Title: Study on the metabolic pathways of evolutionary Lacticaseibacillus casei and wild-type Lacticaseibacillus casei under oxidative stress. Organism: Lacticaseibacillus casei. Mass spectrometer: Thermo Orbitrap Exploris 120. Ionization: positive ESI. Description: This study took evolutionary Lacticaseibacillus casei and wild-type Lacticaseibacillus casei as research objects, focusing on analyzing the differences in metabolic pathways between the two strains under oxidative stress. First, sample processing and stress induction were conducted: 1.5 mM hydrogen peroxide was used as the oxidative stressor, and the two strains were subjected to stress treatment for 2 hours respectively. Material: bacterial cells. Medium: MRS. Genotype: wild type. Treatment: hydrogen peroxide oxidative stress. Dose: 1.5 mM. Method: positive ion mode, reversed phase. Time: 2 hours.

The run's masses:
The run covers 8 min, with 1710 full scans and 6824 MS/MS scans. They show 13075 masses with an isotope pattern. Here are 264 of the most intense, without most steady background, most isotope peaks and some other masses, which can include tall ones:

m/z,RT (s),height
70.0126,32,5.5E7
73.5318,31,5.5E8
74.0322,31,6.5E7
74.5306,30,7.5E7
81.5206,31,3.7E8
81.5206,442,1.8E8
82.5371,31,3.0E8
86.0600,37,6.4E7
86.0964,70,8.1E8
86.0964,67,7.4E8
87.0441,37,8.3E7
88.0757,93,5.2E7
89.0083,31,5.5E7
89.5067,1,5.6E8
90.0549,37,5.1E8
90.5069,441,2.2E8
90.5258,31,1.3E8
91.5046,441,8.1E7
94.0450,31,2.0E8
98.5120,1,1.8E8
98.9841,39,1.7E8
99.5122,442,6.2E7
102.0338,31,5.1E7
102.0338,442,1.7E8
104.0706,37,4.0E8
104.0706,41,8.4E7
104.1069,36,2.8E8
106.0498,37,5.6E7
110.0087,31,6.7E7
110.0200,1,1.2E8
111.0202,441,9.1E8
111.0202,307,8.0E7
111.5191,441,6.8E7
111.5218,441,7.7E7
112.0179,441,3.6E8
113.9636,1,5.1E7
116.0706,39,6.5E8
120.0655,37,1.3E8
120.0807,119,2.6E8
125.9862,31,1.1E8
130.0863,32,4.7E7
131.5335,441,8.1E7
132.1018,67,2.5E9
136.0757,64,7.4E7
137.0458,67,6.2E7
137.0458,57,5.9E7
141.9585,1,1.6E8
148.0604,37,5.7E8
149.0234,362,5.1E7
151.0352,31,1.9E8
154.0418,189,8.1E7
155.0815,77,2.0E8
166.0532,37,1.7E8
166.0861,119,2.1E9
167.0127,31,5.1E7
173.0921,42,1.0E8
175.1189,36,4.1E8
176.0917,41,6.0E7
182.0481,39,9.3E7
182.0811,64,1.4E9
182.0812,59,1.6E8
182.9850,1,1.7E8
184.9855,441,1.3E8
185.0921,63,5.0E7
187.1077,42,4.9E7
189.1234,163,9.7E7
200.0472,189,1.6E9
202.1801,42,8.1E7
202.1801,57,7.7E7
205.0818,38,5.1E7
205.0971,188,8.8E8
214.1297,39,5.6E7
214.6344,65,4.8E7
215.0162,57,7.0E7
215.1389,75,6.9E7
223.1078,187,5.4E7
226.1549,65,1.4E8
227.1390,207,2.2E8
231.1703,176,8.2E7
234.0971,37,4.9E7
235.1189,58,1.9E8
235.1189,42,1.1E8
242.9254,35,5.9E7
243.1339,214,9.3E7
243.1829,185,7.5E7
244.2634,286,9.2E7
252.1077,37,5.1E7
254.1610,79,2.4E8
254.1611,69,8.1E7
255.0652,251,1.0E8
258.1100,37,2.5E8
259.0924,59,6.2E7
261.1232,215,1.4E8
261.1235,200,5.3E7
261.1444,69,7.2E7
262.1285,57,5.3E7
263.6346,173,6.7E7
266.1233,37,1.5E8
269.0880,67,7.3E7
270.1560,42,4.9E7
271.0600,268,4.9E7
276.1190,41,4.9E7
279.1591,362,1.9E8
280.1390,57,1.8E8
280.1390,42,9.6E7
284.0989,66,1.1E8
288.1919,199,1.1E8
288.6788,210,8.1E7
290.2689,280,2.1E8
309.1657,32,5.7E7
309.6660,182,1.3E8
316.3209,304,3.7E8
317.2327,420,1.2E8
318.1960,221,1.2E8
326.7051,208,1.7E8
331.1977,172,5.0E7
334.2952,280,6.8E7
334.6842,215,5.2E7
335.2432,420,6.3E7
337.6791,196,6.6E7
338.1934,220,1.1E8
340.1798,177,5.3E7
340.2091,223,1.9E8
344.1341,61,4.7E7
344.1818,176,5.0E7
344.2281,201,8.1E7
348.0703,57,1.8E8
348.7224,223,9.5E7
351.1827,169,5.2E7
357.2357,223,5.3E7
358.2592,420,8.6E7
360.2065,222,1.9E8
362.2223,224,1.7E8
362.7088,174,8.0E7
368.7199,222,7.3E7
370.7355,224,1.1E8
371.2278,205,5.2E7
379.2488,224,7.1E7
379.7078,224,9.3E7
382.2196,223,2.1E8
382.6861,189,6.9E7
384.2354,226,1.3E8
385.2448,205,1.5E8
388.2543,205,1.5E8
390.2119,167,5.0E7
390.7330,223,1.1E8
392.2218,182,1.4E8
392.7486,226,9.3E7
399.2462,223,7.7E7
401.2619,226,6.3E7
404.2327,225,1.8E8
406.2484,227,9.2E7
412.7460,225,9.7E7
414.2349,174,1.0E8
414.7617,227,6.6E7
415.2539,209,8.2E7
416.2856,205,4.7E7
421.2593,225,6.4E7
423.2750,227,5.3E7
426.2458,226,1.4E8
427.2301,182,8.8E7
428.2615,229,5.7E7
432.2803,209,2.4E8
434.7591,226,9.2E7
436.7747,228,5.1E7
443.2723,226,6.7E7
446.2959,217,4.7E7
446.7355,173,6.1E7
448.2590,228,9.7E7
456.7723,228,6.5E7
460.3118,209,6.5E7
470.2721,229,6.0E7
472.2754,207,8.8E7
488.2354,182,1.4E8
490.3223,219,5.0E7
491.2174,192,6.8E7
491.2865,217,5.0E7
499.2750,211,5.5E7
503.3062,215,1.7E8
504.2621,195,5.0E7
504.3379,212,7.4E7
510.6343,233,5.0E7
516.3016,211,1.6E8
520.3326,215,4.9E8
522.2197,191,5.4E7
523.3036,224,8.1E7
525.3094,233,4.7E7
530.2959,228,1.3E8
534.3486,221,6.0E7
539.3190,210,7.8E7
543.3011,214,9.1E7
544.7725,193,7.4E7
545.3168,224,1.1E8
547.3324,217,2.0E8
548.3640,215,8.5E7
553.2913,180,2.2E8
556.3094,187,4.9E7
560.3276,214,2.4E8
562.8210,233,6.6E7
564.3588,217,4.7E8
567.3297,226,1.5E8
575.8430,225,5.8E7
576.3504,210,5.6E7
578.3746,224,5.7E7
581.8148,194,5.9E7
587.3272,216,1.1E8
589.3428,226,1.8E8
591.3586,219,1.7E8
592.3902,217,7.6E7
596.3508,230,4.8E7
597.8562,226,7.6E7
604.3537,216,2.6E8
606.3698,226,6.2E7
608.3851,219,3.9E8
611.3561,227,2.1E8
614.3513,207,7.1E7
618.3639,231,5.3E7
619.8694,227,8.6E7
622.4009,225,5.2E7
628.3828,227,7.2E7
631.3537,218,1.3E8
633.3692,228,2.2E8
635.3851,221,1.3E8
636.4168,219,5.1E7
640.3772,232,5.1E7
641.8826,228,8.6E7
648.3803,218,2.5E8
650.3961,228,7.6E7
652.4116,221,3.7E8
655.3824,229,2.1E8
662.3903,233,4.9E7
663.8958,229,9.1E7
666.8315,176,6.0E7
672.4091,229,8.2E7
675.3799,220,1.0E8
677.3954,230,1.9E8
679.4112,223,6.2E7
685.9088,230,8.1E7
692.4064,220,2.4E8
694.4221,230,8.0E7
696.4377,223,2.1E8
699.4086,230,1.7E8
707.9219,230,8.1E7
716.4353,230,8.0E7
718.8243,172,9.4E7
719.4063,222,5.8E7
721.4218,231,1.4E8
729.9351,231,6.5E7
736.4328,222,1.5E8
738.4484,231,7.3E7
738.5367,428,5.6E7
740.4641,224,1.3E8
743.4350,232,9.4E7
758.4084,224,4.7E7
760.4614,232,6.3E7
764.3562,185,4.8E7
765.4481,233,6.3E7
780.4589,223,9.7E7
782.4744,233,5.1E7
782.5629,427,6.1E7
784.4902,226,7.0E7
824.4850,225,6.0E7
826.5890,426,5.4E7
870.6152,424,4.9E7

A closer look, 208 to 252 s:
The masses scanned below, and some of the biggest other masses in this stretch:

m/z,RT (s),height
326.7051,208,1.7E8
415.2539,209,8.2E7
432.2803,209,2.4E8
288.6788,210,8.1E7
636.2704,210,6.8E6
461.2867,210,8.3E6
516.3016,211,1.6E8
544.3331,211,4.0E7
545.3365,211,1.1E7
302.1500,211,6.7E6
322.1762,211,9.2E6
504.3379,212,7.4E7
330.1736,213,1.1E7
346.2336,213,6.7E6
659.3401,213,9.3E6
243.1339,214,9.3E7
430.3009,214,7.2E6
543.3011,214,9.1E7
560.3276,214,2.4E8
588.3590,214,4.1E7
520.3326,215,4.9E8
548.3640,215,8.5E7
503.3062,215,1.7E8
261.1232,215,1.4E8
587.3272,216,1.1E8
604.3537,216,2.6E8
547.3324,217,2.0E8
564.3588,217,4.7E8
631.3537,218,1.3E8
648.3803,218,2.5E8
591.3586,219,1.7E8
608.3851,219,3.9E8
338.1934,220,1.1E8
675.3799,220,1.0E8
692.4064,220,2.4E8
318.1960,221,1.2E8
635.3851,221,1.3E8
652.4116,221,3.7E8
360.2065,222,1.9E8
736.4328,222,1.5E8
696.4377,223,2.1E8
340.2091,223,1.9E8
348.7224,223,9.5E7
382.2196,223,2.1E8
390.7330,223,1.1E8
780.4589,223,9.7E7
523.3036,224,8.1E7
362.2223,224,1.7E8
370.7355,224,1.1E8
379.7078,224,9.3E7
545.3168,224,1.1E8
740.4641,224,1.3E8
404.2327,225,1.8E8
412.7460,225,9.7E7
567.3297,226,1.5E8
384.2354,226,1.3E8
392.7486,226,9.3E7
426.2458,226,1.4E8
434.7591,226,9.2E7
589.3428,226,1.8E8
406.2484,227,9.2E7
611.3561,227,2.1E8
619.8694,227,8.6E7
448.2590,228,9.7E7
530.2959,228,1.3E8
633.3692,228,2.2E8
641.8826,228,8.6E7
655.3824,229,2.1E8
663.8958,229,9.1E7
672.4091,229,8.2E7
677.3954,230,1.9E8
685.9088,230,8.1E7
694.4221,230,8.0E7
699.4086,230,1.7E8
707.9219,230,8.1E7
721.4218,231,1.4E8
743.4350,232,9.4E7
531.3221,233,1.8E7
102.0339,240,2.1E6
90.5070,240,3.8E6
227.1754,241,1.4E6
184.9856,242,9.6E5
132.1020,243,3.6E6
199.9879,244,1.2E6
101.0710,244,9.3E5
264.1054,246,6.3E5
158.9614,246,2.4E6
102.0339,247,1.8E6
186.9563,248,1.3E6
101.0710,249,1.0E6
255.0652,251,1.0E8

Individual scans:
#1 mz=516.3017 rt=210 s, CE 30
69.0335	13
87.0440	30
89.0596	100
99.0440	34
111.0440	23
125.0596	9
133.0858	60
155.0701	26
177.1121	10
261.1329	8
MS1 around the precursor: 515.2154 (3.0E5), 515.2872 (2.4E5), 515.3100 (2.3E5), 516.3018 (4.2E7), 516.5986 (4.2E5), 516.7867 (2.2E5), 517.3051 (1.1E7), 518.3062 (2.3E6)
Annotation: Best ion formula, uncertain: C22H46NO12+. Confidence 0.69.
Fragment ions: 69.0335: C4H5O+; 87.0440: C4H7O2+; 89.0596: C4H9O2+; 99.0440: C5H7O2+; 111.0440: C6H7O2+; 125.0596: C7H9O2+; 133.0858: C6H13O3+; 155.0701: C8H11O3+; 177.1121: C8H17O4+; 261.1329: C12H21O6+
Ranked candidates for C22H42O12 [M+NH4]+: OCCOCCOCCOCCOC1COC2C(OCCOCCOCCOCCO)COC12 (0.28); O=C(CCCCC(=O)OCCOCCOCCOCCO)OCCOCCOCCOCCO (0.06); OCCOCCOCCOCCOCCOC1COC2C(OCCOCCOCCO)COC12 (in silico) (0.03); other (0.63)

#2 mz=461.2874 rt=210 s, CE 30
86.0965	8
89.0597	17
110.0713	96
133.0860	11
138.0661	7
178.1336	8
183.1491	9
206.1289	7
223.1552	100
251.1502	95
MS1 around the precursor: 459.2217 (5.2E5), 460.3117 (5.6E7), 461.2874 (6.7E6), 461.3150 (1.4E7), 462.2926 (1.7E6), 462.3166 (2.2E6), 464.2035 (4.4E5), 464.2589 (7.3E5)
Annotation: Best ion formula, uncertain: C25H42NaO6+. The call may need more than this one scan. The spectrum may be mixed.

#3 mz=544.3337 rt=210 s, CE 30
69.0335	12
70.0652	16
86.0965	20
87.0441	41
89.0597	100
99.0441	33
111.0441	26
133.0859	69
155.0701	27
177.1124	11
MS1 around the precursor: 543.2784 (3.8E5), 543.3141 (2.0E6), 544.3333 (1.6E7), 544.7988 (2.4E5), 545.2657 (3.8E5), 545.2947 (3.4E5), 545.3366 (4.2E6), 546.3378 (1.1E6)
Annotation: Best ion formula, uncertain: C24H50NO12+. Confidence 0.75.
Fragment ions: 69.0335: C4H5O+; 87.0441: C4H7O2+; 89.0597: C4H9O2+; 99.0441: C5H7O2+; 111.0441: C6H7O2+; 133.0859: C6H13O3+; 155.0701: C8H11O3+; 177.1124: C8H17O4+

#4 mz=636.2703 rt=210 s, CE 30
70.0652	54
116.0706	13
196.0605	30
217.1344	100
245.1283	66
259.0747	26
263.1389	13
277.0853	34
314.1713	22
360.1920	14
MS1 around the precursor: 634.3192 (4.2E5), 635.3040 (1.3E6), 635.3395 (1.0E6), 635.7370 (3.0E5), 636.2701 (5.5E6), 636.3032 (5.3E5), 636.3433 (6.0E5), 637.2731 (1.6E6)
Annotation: C29H42N5O9S+; most likely C29H41N5O9S as [M+H]+. No structure assigned. Confidence 0.85.
Fragment ions: 70.0652: C4H8N+; 116.0706: C5H10NO2+; 196.0605: C9H10NO4+; 217.1344: C13H17N2O+; 245.1283: C14H17N2O2+; 263.1389: C14H19N2O3+; 314.1713: C14H24N3O5+
Ranked candidates for C29H41N5O9S [M+H]+: CS(=O)CCC(NC(=O)C(N)CCC(=O)O)C(=O)N1CCCC1C(=O)NC(Cc1ccccc1)C(=O)N1CCCC1C(=O)O (in silico) (0.15); other (0.85)

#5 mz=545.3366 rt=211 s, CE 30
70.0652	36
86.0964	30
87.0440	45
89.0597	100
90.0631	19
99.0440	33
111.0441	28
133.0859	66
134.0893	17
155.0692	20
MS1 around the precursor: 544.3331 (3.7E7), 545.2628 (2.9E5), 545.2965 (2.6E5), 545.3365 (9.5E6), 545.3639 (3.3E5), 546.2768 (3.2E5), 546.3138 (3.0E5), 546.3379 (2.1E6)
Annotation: Best ion formula, uncertain: C24H50NO12+. What was isolated is the M+1 isotope of that ion. Confidence 0.73.

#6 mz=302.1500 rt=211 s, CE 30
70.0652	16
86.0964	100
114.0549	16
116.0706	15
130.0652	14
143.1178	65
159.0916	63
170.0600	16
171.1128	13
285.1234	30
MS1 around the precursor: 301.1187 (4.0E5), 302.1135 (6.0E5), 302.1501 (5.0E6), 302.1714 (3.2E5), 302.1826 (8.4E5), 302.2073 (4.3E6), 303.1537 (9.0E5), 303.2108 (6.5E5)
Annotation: Likely trp-pro, NC(Cc1c[nH]c2ccccc12)C(=O)N1CCCC1C(=O)O or a close isomer (C16H19N3O3, [M+H]+). Confidence 0.79. The spectrum may be mixed.
Fragment ions: 70.0652: C4H8N+; 86.0964: C5H12N+; 114.0549: C5H8NO2+; 116.0706: C5H10NO2+; 130.0652: C9H8N+; 143.1178: C7H15N2O+; 159.0916: C10H11N2+; 170.0600: C11H8NO+; 171.1128: C8H15N2O2+; 285.1234: C16H17N2O3+

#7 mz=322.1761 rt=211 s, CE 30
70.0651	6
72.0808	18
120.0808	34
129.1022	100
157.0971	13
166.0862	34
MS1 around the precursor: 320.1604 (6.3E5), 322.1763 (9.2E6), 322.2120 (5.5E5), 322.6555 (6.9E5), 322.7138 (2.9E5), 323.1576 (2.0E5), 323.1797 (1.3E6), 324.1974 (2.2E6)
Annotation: Tentatively Val-Gly-Phe, CC(C)C(N)C(=O)NCC(=O)NC(Cc1ccccc1)C(=O)O or a related isomer (C16H23N3O4, [M+H]+). Confidence 0.68. Likely class: Polypeptides.
Fragment ions: 70.0651: C4H8N+; 72.0808: C4H10N+; 120.0808: C8H10N+; 129.1022: C6H13N2O+; 157.0971: C7H13N2O2+; 166.0862: C9H12NO2+

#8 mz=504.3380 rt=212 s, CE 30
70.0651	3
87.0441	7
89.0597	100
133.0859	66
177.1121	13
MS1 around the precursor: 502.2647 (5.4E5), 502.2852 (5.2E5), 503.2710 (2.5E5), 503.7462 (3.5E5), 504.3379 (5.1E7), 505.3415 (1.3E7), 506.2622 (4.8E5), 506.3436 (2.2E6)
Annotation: Tentatively CCOCCOCCOCCOCCOCCOCCOCCOCCOCCOCCO (C22H46O11, [M+NH4]+). Confidence 0.63.
Fragment ions: 87.0441: C4H7O2+; 89.0597: C4H9O2+; 133.0859: C6H13O3+; 177.1121: C8H17O4+
Ranked candidates for C22H46O11 [M+NH4]+: CCOCCOCCOCCOCCOCCOCCOCCOCCOCCOCCO (0.63); OCCOCCOCCOCCOCCCCOCCOCCOCCOCCOCCO (0.03); other (0.34)

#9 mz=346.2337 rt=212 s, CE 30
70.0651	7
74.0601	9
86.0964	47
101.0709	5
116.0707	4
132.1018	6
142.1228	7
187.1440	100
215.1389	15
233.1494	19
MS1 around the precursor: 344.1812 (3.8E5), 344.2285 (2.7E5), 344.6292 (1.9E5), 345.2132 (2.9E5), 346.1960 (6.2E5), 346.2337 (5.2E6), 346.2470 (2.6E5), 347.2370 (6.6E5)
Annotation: C16H32N3O5+; most likely C16H31N3O5 as [M+H]+. No structure assigned. Confidence 0.98. Likely class: Polypeptides.
Fragment ions: 70.0651: C4H8N+; 74.0601: C3H8NO+; 86.0964: C5H12N+; 101.0709: C4H9N2O+; 132.1018: C6H14NO2+; 142.1228: C8H16NO+; 187.1440: C9H19N2O2+; 215.1389: C10H19N2O3+; 233.1494: C10H21N2O4+
Ranked candidates for C16H31N3O5 [M+H]+: Thr-Ile-Ile, CCC(C)C(NC(=O)C(NC(=O)C(N)C(C)O)C(C)CC)C(=O)O (0.13); Thr-Ile-Leu, CCC(C)C(NC(=O)C(N)C(C)O)C(=O)NC(CC(C)C)C(=O)O (0.07); Thr-Leu-Ile, CCC(C)C(NC(=O)C(CC(C)C)NC(=O)C(N)C(C)O)C(=O)O (0.05); other (0.75)

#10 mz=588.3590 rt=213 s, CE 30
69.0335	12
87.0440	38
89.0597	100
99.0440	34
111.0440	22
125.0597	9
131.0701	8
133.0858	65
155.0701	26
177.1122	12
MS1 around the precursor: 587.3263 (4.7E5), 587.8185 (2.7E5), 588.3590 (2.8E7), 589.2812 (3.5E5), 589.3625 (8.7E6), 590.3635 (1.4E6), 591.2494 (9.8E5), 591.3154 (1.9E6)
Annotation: C26H54NO13+; most likely C26H50O13 as [M+NH4]+. No structure assigned. Confidence 0.86.
Fragment ions: 69.0335: C4H5O+; 87.0440: C4H7O2+; 89.0597: C4H9O2+; 99.0440: C5H7O2+; 111.0440: C6H7O2+; 125.0597: C7H9O2+; 131.0701: C6H11O3+; 133.0858: C6H13O3+; 155.0701: C8H11O3+; 177.1122: C8H17O4+

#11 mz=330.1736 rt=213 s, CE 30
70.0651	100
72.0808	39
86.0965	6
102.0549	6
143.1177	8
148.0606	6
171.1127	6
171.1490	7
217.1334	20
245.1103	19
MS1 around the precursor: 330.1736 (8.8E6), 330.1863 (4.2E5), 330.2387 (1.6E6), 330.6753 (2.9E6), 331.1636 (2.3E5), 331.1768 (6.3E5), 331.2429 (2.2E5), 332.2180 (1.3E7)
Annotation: Low-mass fragments fit 171.1127 C8H15N2O2+, 148.0606 C5H10NO4+, 143.1177 C7H15N2O+, 102.0549 C4H8NO2+, 86.0965 C5H12N+, 72.0808 C4H10N+, 70.0651 C4H8N+. Commonly read as 70.0651 (proline immonium), though other structures fit. Formula candidates: C16H28NO4S+ 0.32. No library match.

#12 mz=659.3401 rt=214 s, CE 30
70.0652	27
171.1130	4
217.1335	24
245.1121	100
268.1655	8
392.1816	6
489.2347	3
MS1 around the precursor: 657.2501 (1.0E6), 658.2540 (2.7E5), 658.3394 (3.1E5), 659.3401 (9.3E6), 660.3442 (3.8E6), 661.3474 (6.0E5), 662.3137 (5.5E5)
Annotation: Likely CC(NC(=O)C(N)C(C)C)C(=O)N1CCCC1C(=O)NC(Cc1ccccc1)C(=O)N1CCCC1C(=O)NC(CCC(=O)O)C(=O)O or a close isomer (C32H46N6O9, [M+H]+). Confidence 0.74.
Fragment ions: 70.0652: C4H8N+; 217.1335: C13H17N2O+; 245.1121: C8H15N5O4+•; 268.1655: C13H22N3O3+; 392.1816: C19H26N3O6+

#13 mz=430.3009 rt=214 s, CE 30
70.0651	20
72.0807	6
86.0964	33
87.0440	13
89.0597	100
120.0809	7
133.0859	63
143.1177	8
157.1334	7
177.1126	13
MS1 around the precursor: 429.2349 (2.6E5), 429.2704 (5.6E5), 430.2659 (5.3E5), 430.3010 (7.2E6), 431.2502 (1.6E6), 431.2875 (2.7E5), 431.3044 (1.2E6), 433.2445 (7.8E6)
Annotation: Low-mass fragments fit 157.1334 C8H17N2O+, 143.1177 C7H15N2O+, 133.0859 C6H13O3+, 120.0809 C8H10N+, 89.0597 C4H9O2+, 87.0440 C4H7O2+, 86.0964 C5H12N+, 72.0807 C4H10N+, 70.0651 C4H8N+. Commonly read as 133.0859 (polyethylene glycol unit), 89.0597 (polyethylene glycol unit), 86.0964 (leucine or isoleucine immonium), though other structures fit. Formula: undetermined. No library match.

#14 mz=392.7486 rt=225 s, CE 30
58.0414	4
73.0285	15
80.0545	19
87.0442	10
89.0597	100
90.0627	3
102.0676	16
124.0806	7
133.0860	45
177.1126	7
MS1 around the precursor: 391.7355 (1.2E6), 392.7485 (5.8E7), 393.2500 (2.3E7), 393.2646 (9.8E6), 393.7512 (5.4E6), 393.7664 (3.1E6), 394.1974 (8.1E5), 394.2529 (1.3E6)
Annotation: Likely multiply charged ion. Another ion of the same compound would help confirm this. Confidence 0.90.

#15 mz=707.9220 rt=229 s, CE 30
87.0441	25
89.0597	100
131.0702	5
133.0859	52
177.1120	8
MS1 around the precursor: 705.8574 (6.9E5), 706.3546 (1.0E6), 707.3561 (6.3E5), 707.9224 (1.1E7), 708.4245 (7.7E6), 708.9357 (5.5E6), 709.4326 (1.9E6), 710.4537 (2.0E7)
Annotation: Likely multiply charged ion. Another ion of the same compound would help confirm this. Confidence 0.90.

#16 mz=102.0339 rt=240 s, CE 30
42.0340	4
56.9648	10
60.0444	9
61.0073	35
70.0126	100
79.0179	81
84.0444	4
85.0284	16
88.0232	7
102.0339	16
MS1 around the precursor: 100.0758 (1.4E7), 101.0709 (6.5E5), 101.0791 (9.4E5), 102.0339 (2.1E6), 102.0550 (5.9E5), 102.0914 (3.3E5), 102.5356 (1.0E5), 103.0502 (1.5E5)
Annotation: Formula: undetermined. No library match.

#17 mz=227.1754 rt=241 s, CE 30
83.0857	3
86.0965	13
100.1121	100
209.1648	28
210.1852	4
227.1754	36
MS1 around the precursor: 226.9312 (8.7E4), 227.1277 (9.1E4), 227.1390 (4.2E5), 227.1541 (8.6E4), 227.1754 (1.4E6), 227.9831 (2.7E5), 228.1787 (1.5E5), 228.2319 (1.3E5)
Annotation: Tentatively 1,8-diazacyclotetradecane-2,7-dione, O=C1CCCCC(=O)NCCCCCCN1 (C12H22N2O2, [M+H]+). Confidence 0.52.
Fragment ions: 86.0965: C5H12N+; 100.1121: C6H14N+; 209.1648: C12H21N2O+; 227.1754: C12H23N2O2+ precursor
Ranked candidates for C12H22N2O2 [M+H]+: 1,8-diazacyclotetradecane-2,7-dione, O=C1CCCCC(=O)NCCCCCCN1 (0.52); other (0.48)

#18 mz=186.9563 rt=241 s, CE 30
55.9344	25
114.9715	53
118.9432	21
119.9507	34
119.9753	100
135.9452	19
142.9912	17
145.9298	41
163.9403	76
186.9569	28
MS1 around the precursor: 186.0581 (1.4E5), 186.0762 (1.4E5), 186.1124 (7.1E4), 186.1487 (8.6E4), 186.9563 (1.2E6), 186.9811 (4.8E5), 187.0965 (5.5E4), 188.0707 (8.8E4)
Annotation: Likely inorganic or metal-containing ion. Confidence 0.80.

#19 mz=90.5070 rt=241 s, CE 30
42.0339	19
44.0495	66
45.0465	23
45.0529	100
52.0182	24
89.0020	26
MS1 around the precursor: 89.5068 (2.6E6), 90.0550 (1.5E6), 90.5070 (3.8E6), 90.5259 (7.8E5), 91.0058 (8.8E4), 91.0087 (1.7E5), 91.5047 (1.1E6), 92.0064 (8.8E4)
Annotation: Formula: undetermined. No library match.

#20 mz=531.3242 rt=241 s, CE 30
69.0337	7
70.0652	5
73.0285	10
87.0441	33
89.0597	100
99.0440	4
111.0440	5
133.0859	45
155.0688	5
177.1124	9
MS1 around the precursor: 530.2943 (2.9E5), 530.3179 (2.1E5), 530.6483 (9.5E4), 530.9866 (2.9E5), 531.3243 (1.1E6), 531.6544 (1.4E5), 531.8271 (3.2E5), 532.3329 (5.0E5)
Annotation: Low-mass fragments fit 133.0859 C6H13O3+, 111.0440 C6H7O2+, 89.0597 C4H9O2+, 87.0441 C4H7O2+, 73.0285 C3H5O2+, 70.0652 C4H8N+, 69.0337 C4H5O+. Commonly read as 133.0859 (polyethylene glycol unit), 89.0597 (polyethylene glycol unit), though other structures fit. Formula: undetermined. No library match.

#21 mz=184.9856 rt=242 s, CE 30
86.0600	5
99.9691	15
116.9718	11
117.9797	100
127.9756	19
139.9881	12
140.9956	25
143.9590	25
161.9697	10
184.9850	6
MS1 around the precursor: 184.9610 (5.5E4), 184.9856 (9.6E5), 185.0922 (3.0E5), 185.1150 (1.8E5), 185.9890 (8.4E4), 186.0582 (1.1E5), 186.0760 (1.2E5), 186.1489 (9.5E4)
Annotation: Likely inorganic or metal-containing ion. Confidence 0.80.

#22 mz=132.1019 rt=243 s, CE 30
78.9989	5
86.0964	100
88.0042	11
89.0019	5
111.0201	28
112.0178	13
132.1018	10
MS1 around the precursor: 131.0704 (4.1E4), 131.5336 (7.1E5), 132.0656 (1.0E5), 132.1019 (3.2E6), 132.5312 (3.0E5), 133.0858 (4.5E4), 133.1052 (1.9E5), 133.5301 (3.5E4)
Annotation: C6H14NO2+; most likely C6H13NO2 as [M+H]+. No structure assigned. This scan alone may not settle the call. Confidence 0.93.
Fragment ions: 86.0964: C5H12N+; 132.1018: C6H14NO2+ precursor
Ranked candidates for C6H13NO2 [M+H]+: Leucine, CC(C)CC(N)C(=O)O (0.12); Isoleucine, CCC(C)C(N)C(=O)O (0.06); Norleucine, CCCCC(N)C(=O)O (0.04); other (0.78)

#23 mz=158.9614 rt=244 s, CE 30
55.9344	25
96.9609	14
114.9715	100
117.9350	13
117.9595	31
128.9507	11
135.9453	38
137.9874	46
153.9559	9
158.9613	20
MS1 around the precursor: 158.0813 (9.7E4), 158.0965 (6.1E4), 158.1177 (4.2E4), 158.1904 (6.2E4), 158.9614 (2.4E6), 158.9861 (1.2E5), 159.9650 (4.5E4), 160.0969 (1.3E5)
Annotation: Likely salt cluster ion. Confidence 0.80.

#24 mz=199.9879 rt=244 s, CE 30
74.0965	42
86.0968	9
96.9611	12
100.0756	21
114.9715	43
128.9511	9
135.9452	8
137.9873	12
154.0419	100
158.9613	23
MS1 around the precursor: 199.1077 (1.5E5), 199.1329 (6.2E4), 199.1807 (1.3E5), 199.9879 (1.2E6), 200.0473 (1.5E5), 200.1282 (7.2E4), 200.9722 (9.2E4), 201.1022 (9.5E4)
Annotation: Formula: undetermined. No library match.

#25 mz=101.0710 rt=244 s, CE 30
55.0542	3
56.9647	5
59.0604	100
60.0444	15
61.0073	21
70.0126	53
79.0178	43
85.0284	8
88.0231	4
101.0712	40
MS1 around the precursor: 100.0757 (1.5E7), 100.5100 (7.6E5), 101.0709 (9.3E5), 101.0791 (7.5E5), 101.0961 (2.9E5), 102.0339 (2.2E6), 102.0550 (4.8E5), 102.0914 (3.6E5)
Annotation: Mass differences fit C2H2O to 59.0604. Low-mass fragments fit 60.0444 C2H6NO+, 59.0604 C2H7N2+. Formula: undetermined. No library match. The spectrum may be mixed.

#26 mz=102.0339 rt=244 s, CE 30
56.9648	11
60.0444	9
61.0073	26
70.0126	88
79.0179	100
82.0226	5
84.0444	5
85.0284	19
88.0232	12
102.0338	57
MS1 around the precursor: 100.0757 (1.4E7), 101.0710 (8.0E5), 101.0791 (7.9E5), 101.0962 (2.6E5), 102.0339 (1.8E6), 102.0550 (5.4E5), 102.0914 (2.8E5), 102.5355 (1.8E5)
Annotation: Formula: undetermined. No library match.

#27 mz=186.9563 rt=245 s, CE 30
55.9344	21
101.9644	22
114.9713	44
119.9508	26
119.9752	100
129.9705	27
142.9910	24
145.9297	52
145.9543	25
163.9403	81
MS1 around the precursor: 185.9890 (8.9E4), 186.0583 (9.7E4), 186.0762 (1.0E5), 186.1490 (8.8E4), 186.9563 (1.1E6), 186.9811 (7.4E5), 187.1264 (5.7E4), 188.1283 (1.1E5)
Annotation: Likely inorganic or metal-containing ion. Confidence 0.80.

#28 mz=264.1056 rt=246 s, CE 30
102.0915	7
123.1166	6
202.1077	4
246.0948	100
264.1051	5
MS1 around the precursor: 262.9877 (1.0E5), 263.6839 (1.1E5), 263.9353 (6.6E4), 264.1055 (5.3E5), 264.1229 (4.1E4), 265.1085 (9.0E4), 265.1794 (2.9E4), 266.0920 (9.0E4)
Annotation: Mass differences fit H2O to 246.0948. Formula candidates: C14H18NO2S+ 0.86. The first would be C14H17NO2S as [M+H]+. If C14H18NO2S+: assigned ions: 246.0948 C14H16NOS+, 123.1166 C9H15+, 102.0915 C5H12NO+. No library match.

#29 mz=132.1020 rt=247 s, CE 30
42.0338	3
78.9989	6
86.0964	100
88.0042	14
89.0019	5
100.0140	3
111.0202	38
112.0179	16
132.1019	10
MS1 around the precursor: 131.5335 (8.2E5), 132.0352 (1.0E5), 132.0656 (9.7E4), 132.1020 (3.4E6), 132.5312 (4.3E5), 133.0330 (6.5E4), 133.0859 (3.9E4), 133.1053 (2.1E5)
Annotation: C6H14NO2+; most likely C6H13NO2 as [M+H]+. No structure assigned. This scan alone may not settle the call. Confidence 0.93.
Fragment ions: 86.0964: C5H12N+; 132.1019: C6H14NO2+ precursor
Ranked candidates for C6H13NO2 [M+H]+: Leucine, CC(C)CC(N)C(=O)O (0.12); Isoleucine, CCC(C)C(N)C(=O)O (0.06); Norleucine, CCCCC(N)C(=O)O (0.04); other (0.78)

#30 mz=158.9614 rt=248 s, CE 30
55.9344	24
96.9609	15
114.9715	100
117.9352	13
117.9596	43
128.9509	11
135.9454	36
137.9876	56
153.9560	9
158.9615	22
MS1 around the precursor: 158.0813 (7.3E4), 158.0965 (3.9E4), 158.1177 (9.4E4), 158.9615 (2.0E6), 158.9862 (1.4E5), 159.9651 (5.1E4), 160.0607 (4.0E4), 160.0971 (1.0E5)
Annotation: Likely salt cluster ion. Confidence 0.80.

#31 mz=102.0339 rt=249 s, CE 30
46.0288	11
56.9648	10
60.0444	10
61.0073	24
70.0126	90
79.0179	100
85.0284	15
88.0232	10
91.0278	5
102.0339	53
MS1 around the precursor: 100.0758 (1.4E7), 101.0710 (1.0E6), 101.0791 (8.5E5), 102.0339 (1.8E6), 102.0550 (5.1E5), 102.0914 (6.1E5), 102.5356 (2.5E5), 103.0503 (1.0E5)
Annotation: Formula: undetermined. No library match.

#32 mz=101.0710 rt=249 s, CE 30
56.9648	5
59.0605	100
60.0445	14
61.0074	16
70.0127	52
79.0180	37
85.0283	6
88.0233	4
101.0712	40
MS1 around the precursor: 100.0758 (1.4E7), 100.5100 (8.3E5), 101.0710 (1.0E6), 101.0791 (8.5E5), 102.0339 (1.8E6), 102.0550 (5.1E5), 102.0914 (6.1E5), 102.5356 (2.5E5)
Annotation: Mass differences fit C2H2O to 59.0605. Low-mass fragments fit 60.0445 C2H6NO+, 59.0605 C2H7N2+. Formula: undetermined. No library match. The spectrum may be mixed.

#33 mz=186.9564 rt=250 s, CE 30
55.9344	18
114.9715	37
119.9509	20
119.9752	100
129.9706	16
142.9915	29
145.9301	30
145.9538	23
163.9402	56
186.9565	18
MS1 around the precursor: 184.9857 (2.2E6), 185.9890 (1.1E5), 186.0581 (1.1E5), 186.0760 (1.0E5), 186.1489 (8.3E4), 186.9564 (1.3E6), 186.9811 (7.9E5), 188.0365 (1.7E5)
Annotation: Likely inorganic or metal-containing ion. Confidence 0.80.

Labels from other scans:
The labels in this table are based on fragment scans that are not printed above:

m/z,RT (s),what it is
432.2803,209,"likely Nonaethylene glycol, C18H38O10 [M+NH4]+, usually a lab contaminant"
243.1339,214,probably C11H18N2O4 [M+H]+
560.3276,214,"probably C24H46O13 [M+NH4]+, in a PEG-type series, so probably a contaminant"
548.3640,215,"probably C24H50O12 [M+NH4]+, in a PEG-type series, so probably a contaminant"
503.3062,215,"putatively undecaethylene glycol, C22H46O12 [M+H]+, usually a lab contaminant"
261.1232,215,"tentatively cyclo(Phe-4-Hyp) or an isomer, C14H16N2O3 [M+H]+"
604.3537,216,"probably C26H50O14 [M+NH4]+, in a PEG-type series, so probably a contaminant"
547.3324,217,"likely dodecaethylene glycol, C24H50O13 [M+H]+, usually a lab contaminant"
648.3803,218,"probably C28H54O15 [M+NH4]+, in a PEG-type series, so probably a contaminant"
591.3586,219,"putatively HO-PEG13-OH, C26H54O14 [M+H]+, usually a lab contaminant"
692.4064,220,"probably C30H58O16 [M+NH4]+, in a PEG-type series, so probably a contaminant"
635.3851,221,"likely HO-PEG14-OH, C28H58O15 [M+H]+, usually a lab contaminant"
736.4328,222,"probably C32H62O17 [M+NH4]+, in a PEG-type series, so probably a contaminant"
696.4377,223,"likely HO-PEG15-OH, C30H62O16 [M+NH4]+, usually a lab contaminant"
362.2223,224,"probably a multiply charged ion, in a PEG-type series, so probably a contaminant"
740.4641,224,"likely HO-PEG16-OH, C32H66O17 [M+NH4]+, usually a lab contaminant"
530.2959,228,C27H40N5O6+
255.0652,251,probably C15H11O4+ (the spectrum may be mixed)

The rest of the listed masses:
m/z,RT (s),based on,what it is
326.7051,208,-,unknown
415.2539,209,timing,"probably [M+H]+ of the molecule that gives 432.2803 (likely Nonaethylene glycol), usually a lab contaminant"
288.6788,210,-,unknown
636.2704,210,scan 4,probably C29H41N5O9S [M+H]+
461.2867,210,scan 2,tentatively C25H42NaO6+ (the spectrum may be mixed)
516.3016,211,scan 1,"tentatively C22H46NO12+, in a PEG-type series, so probably a contaminant"
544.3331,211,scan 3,"tentatively C24H50NO12+, in a PEG-type series, so probably a contaminant"
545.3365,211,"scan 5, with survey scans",probably an isotope peak of 544.3331
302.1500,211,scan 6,"likely trp-pro or an isomer, C16H19N3O3 [M+H]+ (the spectrum may be mixed)"
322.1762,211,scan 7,"tentatively Val-Gly-Phe or an isomer, C16H23N3O4 [M+H]+"
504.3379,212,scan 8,"tentatively CCOCCOCCOCCOCCOCCOCCOCCOCCOCCOCCO, C22H46O11 [M+NH4]+, usually a lab contaminant"
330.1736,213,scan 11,unknown
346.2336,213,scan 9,probably C16H31N3O5 [M+H]+
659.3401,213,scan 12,"likely CC(NC(=O)C(N)C(C)C)C(=O)N1CCCC1C(=O)NC(Cc1ccccc1)C(=O)N1CCCC1C(=O)NC(CCC(=O)O)C(=O)O or an isomer, C32H46N6O9 [M+H]+"
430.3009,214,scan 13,unknown
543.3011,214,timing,"probably [M+H]+ of the molecule that gives 560.3276 (C24H46O13), in a PEG-type series, so probably a contaminant"
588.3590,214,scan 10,"probably C26H50O13 [M+NH4]+, in a PEG-type series, so probably a contaminant"
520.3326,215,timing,"probably [M+NH4]+ of the molecule that gives 503.3062 (putatively undecaethylene glycol), usually a lab contaminant"
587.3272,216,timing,"probably [M+H]+ of the molecule that gives 604.3537 (C26H50O14), in a PEG-type series, so probably a contaminant"
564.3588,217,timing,"probably [M+NH4]+ of the molecule that gives 547.3324 (likely dodecaethylene glycol), usually a lab contaminant"
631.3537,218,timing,"probably [M+H]+ of the molecule that gives 648.3803 (C28H54O15), in a PEG-type series, so probably a contaminant"
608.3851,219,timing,"probably [M+NH4]+ of the molecule that gives 591.3586 (putatively HO-PEG13-OH), usually a lab contaminant"
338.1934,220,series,"probably a PEG-type polymer or detergent, one of a series with steps of C2H4O"
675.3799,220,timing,"probably [M+H]+ of the molecule that gives 692.4064 (C30H58O16), in a PEG-type series, so probably a contaminant"
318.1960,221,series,"probably a PEG-type polymer or detergent, one of a series with steps of C2H4O"
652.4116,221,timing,"probably [M+NH4]+ of the molecule that gives 635.3851 (likely HO-PEG14-OH), usually a lab contaminant"
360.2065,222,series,"probably a PEG-type polymer or detergent, one of a series with steps of C2H4O"
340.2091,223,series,"probably a PEG-type polymer or detergent, one of a series with steps of C2H4O"
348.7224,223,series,"probably a PEG-type polymer or detergent, one of a series with steps of C2H4O"
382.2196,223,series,"probably a PEG-type polymer or detergent, one of a series with steps of C2H4O"
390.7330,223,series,"probably a PEG-type polymer or detergent, one of a series with steps of C2H4O"
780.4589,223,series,"probably a PEG-type polymer or detergent, one of a series with steps of C2H4O"
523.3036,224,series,"probably a PEG-type polymer or detergent, one of a series with steps of C2H4O"
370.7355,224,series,"probably a PEG-type polymer or detergent, one of a series with steps of C2H4O"
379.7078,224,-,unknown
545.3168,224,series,"probably a PEG-type polymer or detergent, one of a series with steps of C2H4O"
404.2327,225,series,"probably a PEG-type polymer or detergent, one of a series with steps of C2H4O"
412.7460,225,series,"probably a PEG-type polymer or detergent, one of a series with steps of C2H4O"
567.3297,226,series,"probably a PEG-type polymer or detergent, one of a series with steps of C2H4O"
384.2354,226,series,"probably a PEG-type polymer or detergent, one of a series with steps of C2H4O"
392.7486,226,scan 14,"probably a multiply charged ion, in a PEG-type series, so probably a contaminant"
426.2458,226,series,"probably a PEG-type polymer or detergent, one of a series with steps of C2H4O"
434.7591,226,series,"probably a PEG-type polymer or detergent, one of a series with steps of C2H4O"
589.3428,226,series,"probably a PEG-type polymer or detergent, one of a series with steps of C2H4O"
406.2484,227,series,"probably a PEG-type polymer or detergent, one of a series with steps of C2H4O"
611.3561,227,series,"probably a PEG-type polymer or detergent, one of a series with steps of C2H4O"
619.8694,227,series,"probably a PEG-type polymer or detergent, one of a series with steps of C2H4O"
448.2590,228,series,"probably a PEG-type polymer or detergent, one of a series with steps of C2H4O"
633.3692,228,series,"probably a PEG-type polymer or detergent, one of a series with steps of C2H4O"
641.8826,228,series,"probably a PEG-type polymer or detergent, one of a series with steps of C2H4O"
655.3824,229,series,"probably a PEG-type polymer or detergent, one of a series with steps of C2H4O"
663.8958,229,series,"probably a PEG-type polymer or detergent, one of a series with steps of C2H4O"
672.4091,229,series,"probably a PEG-type polymer or detergent, one of a series with steps of C2H4O"
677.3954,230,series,"probably a PEG-type polymer or detergent, one of a series with steps of C2H4O"
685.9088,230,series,"probably a PEG-type polymer or detergent, one of a series with steps of C2H4O"
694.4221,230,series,"probably a PEG-type polymer or detergent, one of a series with steps of C2H4O"
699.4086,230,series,"probably a PEG-type polymer or detergent, one of a series with steps of C2H4O"
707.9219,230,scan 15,"probably a multiply charged ion, in a PEG-type series, so probably a contaminant"
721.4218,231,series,"probably a PEG-type polymer or detergent, one of a series with steps of C2H4O"
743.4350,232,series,"probably a PEG-type polymer or detergent, one of a series with steps of C2H4O"
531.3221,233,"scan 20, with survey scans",probably an isotope peak of 530.9852
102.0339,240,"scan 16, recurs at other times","unknown (perhaps background, or a peak's tail)"
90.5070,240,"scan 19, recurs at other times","unknown (perhaps background, or a peak's tail)"
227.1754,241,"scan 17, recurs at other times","tentatively 1,8-diazacyclotetradecane-2,7-dione, C12H22N2O2 [M+H]+, usually a lab contaminant (perhaps background, or a peak's tail)"
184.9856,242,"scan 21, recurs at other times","probably an inorganic or metal-containing ion (perhaps background, or a peak's tail)"
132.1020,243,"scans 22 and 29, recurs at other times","probably C6H13NO2 [M+H]+ (perhaps background, or a peak's tail)"
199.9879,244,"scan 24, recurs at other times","unknown (perhaps background, or a peak's tail)"
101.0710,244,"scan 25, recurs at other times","unknown (perhaps background, or a peak's tail)"
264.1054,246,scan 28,unknown
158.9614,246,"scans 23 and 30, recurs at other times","probably a salt cluster ion (perhaps background, or a peak's tail)"
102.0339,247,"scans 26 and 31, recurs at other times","unknown (perhaps background, or a peak's tail)"
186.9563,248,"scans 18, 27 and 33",probably an inorganic or metal-containing ion
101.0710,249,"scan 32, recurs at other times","unknown (perhaps background, or a peak's tail)"

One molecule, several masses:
- At 209 s, 2 masses probably come from one molecule, likely Nonaethylene glycol (C18H38O10), usually a lab contaminant: 432.2803 [M+NH4]+ and 415.2539 [M+H]+.
- At 214 s, 2 masses probably come from one molecule, C24H46O13, in a PEG-type series, so probably a contaminant: 560.3276 [M+NH4]+ and 543.3011 [M+H]+.
- At 215 s, 2 masses probably come from one molecule, putatively undecaethylene glycol (C22H46O12), usually a lab contaminant: 503.3062 [M+H]+ and 520.3326 [M+NH4]+.
- At 216 s, 2 masses probably come from one molecule, C26H50O14, in a PEG-type series, so probably a contaminant: 604.3537 [M+NH4]+ and 587.3272 [M+H]+.
- At 217 s, 2 masses probably come from one molecule, likely dodecaethylene glycol (C24H50O13), usually a lab contaminant: 547.3324 [M+H]+ and 564.3588 [M+NH4]+.
- At 218 s, 2 masses probably come from one molecule, C28H54O15, in a PEG-type series, so probably a contaminant: 648.3803 [M+NH4]+ and 631.3537 [M+H]+.
- At 219 s, 2 masses probably come from one molecule, putatively HO-PEG13-OH (C26H54O14), usually a lab contaminant: 591.3586 [M+H]+ and 608.3851 [M+NH4]+.
- At 220 s, 2 masses probably come from one molecule, C30H58O16, in a PEG-type series, so probably a contaminant: 692.4064 [M+NH4]+ and 675.3799 [M+H]+.
- At 221 s, 2 masses probably come from one molecule, likely HO-PEG14-OH (C28H58O15), usually a lab contaminant: 635.3851 [M+H]+ and 652.4116 [M+NH4]+.